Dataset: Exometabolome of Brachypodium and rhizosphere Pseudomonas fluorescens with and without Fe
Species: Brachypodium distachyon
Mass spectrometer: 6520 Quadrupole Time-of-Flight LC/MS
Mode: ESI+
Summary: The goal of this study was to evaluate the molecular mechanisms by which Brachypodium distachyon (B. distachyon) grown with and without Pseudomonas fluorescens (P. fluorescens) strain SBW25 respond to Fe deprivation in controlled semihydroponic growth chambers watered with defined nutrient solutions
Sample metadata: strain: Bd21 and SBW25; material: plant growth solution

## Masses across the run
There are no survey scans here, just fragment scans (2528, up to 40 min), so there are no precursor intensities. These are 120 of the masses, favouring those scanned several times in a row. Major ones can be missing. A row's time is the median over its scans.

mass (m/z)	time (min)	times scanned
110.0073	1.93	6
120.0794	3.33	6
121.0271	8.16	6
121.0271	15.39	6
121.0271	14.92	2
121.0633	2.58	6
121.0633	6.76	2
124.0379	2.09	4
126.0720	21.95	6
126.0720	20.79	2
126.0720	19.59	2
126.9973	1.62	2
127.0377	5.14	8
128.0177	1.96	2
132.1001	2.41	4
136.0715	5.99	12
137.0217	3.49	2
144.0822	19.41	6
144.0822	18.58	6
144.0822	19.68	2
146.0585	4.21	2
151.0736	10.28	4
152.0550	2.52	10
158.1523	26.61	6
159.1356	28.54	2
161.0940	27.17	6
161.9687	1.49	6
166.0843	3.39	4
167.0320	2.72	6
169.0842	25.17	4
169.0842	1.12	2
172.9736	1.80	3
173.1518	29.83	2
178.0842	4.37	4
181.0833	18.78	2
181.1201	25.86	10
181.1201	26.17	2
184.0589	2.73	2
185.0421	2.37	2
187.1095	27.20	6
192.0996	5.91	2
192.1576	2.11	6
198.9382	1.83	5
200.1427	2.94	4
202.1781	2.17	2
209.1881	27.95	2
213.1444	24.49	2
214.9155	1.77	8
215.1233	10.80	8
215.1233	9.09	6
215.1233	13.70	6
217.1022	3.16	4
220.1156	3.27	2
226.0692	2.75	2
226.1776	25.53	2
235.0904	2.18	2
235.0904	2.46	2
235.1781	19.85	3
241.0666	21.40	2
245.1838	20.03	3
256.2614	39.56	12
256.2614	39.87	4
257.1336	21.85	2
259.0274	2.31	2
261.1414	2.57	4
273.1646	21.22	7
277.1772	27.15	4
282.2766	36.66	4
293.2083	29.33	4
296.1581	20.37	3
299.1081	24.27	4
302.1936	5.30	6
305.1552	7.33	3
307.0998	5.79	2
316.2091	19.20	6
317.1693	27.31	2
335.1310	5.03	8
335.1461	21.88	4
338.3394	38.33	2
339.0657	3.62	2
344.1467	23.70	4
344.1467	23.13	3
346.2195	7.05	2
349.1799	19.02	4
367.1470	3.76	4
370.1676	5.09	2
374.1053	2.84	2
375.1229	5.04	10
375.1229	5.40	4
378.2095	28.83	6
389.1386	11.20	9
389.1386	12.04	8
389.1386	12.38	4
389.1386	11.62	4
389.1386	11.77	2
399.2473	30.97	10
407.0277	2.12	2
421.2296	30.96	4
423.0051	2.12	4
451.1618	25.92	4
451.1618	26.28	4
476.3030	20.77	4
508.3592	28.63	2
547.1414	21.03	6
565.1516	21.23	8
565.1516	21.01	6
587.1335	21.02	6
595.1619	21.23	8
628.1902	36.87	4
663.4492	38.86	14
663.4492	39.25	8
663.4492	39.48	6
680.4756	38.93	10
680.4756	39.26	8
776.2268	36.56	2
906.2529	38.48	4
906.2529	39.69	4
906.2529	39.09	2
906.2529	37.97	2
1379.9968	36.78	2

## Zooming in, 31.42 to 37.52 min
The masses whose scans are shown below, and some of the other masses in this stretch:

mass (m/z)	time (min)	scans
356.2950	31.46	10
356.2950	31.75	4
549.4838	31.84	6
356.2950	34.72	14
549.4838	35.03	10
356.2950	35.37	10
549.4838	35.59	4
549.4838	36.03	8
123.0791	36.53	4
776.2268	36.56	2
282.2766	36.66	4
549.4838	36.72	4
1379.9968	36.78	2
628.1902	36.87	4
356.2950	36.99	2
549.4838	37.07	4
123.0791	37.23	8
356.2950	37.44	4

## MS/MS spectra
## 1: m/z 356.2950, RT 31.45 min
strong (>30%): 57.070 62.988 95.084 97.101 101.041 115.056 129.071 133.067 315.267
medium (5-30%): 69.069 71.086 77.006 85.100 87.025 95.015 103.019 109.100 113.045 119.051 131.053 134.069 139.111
By mass alone: 139.111 C9H15O+, 109.100 C8H13+, 97.101 C7H13+, 85.100 C6H13+, 71.086 C5H11+, 69.069 C5H9+, 57.070 C4H9+. Formula: undetermined. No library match.

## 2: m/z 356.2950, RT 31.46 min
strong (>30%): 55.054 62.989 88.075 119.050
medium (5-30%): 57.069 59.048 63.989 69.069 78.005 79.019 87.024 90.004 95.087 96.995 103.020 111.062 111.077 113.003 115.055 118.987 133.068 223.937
By mass alone: 88.075 C4H10NO+, 69.069 C5H9+, 59.048 C3H7O+, 57.069 C4H9+, 55.054 C4H7+. Candidate ion formulas, none certain: C21H42NOS+, score 0.38. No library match.

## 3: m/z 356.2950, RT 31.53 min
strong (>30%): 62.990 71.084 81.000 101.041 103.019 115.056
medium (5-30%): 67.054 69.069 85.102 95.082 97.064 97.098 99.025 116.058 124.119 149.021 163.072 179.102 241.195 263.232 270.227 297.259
Candidate ion formulas, none certain: C21H42NOS+, score 0.52. Top candidate: [M+H]+ of C21H41NOS. Under C21H42NOS+: assigned ions: 297.259 C19H37S+, 115.056 C6H11S+, 103.019 C4H7OS+, 101.041 C5H9S+, 99.025 C5H7S+, 97.064 C6H9O+, 71.084 C5H11+, 69.069 C5H9+, 67.054 C5H7+, 62.990 CH3OS+. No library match.

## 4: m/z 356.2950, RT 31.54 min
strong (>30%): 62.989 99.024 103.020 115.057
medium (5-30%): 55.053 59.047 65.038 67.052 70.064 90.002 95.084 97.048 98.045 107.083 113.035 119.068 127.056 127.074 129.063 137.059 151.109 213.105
By mass alone: 95.084 C7H11+, 70.064 C4H8N+, 65.038 C5H5+, 55.053 C4H7+. Candidate ion formulas, none certain: C21H42NOS+, score 0.23. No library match.

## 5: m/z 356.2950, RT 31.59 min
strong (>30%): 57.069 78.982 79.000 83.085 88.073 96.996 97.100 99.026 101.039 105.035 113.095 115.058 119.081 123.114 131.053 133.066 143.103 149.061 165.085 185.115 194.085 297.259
By mass alone: 97.100 C7H13+, 83.085 C6H11+, 57.069 C4H9+. Formula: undetermined. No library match.

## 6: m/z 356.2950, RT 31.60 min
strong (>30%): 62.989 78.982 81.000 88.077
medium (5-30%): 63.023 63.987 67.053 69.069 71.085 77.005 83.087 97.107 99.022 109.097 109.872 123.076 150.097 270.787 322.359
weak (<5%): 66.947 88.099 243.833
By mass alone: 71.085 C5H11+, 69.069 C5H9+, 67.053 C5H7+, 63.023 C5H3+. Formula: undetermined. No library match.

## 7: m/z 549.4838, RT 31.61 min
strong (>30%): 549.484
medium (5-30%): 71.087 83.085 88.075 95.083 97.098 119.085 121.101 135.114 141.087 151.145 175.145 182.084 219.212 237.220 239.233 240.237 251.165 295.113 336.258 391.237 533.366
Tentative composition C35H65O4+.

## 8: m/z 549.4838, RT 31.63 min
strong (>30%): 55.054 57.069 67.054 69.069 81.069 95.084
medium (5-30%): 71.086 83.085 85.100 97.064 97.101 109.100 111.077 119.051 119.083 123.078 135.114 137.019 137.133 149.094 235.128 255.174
Candidate ion formulas, none certain: C35H65O4+, score 0.78. Under C35H65O4+: assigned product ions: 255.174 C18H23O+, 149.094 C10H13O+, 109.100 C8H13+, 97.101 C7H13+, 97.064 C6H9O+, 95.084 C7H11+, 85.100 C6H13+, 83.085 C6H11+, 81.069 C6H9+, 71.086 C5H11+, 69.069 C5H9+, 67.054 C5H7+, 57.069 C4H9+, 55.054 C4H7+. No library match. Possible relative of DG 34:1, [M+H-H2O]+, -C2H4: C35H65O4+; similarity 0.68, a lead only.

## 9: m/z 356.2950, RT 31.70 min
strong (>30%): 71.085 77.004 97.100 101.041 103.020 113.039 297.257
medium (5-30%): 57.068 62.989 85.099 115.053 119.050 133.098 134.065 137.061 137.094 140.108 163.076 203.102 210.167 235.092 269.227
Candidate ion formulas, none certain: C21H42NOS+, score 0.66. Top candidate: [M+H]+ of C21H41NOS. Under C21H42NOS+: fragments: 297.257 C19H37S+, 269.227 C17H33S+, 137.094 C9H13O+, 103.020 C4H7OS+, 101.041 C5H9S+, 97.100 C7H13+, 85.099 C6H13+, 77.004 C2H5OS+, 71.085 C5H11+, 62.989 CH3OS+. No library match.

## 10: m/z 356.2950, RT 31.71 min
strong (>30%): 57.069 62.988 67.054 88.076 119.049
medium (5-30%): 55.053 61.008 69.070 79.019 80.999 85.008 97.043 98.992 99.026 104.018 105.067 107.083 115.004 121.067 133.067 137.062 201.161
By mass alone: 88.076 C4H10NO+, 69.070 C5H9+, 67.054 C5H7+, 57.069 C4H9+, 55.053 C4H7+. Formula: undetermined. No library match.

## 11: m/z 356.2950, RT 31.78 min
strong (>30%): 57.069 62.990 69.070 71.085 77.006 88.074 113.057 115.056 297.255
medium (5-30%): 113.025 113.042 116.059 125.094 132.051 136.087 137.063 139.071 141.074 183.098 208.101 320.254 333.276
By mass alone: 71.085 C5H11+, 57.069 C4H9+. Candidate ion formulas, none certain: C21H42NOS+, score 0.48. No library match.

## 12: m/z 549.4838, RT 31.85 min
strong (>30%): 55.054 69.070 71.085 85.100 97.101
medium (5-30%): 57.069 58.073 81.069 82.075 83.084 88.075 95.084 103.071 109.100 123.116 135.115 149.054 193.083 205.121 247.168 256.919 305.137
Tentative composition C35H65O4+. Estimated probability 0.89. Likely class: Glycerolipids.
Annotated peaks:
247.168: C16H23O2+
205.121: C13H17O2+
193.083: C11H13O3+
135.115: C10H15+
123.116: C9H15+
109.100: C8H13+
97.101: C7H13+
95.084: C7H11+
85.100: C6H13+
83.084: C6H11+
81.069: C6H9+
71.085: C5H11+
69.070: C5H9+
57.069: C4H9+
55.054: C4H7+

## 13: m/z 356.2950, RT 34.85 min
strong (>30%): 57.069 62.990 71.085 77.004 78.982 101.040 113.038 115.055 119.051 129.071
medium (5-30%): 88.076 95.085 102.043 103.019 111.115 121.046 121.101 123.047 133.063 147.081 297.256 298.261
By mass alone: 121.101 C9H13+, 113.038 C9H5+, 111.115 C8H15+, 95.085 C7H11+, 88.076 C4H10NO+, 71.085 C5H11+, 57.069 C4H9+. Formula: undetermined. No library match.

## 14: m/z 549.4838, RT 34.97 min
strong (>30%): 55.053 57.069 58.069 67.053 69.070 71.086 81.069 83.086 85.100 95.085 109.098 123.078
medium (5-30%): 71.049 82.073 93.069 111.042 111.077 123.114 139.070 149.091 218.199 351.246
Likely formula C35H66O5 ([M+H-H2O]+, ion C35H65O4+). A better scan would help confirm this. Estimated probability 0.90.
Annotated peaks:
95.085: C7H11+
93.069: C7H9+
85.100: C6H13+
83.086: C6H11+
81.069: C6H9+
71.086: C5H11+
71.049: C4H7O+
69.070: C5H9+
67.053: C5H7+
57.069: C4H9+
55.053: C4H7+

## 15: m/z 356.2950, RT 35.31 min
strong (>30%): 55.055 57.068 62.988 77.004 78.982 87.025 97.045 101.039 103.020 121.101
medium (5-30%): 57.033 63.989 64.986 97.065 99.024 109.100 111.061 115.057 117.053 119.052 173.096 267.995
By mass alone: 117.053 C5H9O3+, 109.100 C8H13+, 97.065 C6H9O+, 57.033 C3H5O+, 55.055 C4H7+. Formula: undetermined. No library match.

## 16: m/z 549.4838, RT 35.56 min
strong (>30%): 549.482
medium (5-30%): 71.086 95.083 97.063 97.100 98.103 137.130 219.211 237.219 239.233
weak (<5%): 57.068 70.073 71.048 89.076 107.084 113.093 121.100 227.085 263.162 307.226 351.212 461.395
Composition C35H65O4+; not identified further. A better scan would help confirm this.

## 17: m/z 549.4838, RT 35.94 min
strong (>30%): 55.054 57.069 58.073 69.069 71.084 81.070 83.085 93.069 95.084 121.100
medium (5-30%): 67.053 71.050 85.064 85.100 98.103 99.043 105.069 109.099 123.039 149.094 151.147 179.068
Tentative composition C35H65O4+. Estimated probability 0.57.
Annotated peaks:
179.068: C10H11O3+
151.147: C11H19+
149.094: C10H13O+
121.100: C9H13+
109.099: C8H13+
105.069: C8H9+
99.043: C5H7O2+
95.084: C7H11+
93.069: C7H9+
85.100: C6H13+
85.064: C5H9O+
83.085: C6H11+
81.070: C6H9+
71.084: C5H11+
69.069: C5H9+
67.053: C5H7+
57.069: C4H9+
55.054: C4H7+

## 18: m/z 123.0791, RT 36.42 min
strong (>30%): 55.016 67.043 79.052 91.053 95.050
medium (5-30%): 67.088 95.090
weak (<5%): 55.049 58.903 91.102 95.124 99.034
Composition C8H11O+; not identified further. A better scan would help confirm this. Some main peaks are unassigned, so the spectrum may be mixed.

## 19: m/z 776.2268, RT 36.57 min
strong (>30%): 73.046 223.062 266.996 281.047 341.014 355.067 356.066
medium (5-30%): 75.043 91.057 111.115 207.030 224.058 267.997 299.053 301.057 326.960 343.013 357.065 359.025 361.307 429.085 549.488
By mass alone: 111.115 C8H15+, 75.043 C3H7O2+. Formula: undetermined. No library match.

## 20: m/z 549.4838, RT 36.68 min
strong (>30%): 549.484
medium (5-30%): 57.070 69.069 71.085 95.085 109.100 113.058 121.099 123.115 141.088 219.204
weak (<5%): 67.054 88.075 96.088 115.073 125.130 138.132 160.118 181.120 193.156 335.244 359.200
Tentative composition C35H65O4+. A better scan would help confirm this.

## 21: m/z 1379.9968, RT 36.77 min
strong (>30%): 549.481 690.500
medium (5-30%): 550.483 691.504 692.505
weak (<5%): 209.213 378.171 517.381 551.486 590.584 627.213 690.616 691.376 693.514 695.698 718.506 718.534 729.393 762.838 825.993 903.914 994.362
Composition C74H145N2O16P2+; not identified further. Another ion of the same compound would help confirm this. Some main peaks are unassigned, so the spectrum may be mixed.

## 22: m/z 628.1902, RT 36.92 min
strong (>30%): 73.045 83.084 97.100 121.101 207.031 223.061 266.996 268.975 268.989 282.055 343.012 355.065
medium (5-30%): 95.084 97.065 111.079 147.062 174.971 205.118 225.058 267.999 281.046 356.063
Likely siloxane background ion. A better scan would help confirm this. Estimated probability 0.93.

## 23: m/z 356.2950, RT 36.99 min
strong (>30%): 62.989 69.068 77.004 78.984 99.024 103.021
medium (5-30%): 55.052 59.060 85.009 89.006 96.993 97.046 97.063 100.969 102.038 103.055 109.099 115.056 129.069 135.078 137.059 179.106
By mass alone: 129.069 C10H9+, 69.068 C5H9+, 59.060 C2H7N2+. Formula: undetermined. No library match.

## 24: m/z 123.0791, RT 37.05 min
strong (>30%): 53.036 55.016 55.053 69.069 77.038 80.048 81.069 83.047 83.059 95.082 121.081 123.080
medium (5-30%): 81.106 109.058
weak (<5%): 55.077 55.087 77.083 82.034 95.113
Likely formula C8H10O ([M+H]+, ion C8H11O+). Estimated probability 0.76.
Ranked candidates for C8H10O [M+H]+:
2,5-dimethylphenol, Cc1ccc(C)c(O)c1, p=39%
8-oxatetracyclo[5.2.0.02,4.03,9]nonane, C1CC2C3C4OC1C4C23, p=5%
2,3,3a,7a-tetrahydro-1-benzofuran, C1=CC2CCOC2C=C1, p=5%
7-methylidenebicyclo[3.2.0]heptan-2-one, C=C1CC2CCC(=O)C12, p=4%
none of these, p=47%
Annotated peaks:
123.080: precursor
83.047: C5H7O+ loss of C3H4
81.069: C6H9+ loss of C2H2O
77.038: C6H5+ loss of C2H6O
69.069: C5H9+ loss of C3H2O
55.053: C4H7+ loss of C4H4O

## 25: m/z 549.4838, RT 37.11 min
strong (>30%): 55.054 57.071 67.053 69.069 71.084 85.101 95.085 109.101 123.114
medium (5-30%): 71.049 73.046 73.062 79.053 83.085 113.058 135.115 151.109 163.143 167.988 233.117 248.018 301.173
Likely formula C35H66O5 ([M+H-H2O]+, ion C35H65O4+). Estimated probability 0.90. Likely class: Glycerolipids. A better scan would help confirm this.
Annotated peaks:
113.058: C6H9O2+
109.101: C8H13+
95.085: C7H11+
85.101: C6H13+
83.085: C6H11+
79.053: C6H7+
71.084: C5H11+
71.049: C4H7O+
69.069: C5H9+
67.053: C5H7+
55.054: C4H7+

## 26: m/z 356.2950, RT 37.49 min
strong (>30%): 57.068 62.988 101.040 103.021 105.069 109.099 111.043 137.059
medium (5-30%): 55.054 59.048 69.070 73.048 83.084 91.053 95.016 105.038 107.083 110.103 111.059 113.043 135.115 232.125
By mass alone: 105.069 C8H9+, 91.053 C7H7+, 83.084 C6H11+, 69.070 C5H9+, 59.048 C3H7O+, 55.054 C4H7+. Formula: undetermined. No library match.

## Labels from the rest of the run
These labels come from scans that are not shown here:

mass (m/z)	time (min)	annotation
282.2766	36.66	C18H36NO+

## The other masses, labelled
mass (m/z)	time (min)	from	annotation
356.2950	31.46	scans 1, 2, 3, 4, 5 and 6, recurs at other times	no label (perhaps background, or a peak's tail)
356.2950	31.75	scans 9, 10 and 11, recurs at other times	no label (perhaps background, or a peak's tail)
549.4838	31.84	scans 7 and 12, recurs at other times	tentatively C35H65O4+ (perhaps background, or a peak's tail)
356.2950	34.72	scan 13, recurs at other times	no label (perhaps background, or a peak's tail)
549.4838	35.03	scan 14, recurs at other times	probably C35H66O5 [M+H-H2O]+ (perhaps background, or a peak's tail)
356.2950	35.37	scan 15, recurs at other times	no label (perhaps background, or a peak's tail)
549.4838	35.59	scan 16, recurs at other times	probably C35H65O4+ (perhaps background, or a peak's tail)
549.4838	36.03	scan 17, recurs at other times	tentatively C35H65O4+ (perhaps background, or a peak's tail)
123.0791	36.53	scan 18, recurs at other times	probably C8H11O+ (the spectrum may be mixed) (perhaps background, or a peak's tail)
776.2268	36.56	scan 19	no label
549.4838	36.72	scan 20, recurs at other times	tentatively C35H65O4+ (perhaps background, or a peak's tail)
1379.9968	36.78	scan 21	probably C74H145N2O16P2+ (the spectrum may be mixed)
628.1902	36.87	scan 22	probably a siloxane background ion
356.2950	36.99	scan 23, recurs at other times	no label (perhaps background, or a peak's tail)
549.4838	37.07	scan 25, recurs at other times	probably C35H66O5 [M+H-H2O]+ (perhaps background, or a peak's tail)
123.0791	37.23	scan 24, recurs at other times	probably C8H10O [M+H]+ (perhaps background, or a peak's tail)
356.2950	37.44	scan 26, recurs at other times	no label (perhaps background, or a peak's tail)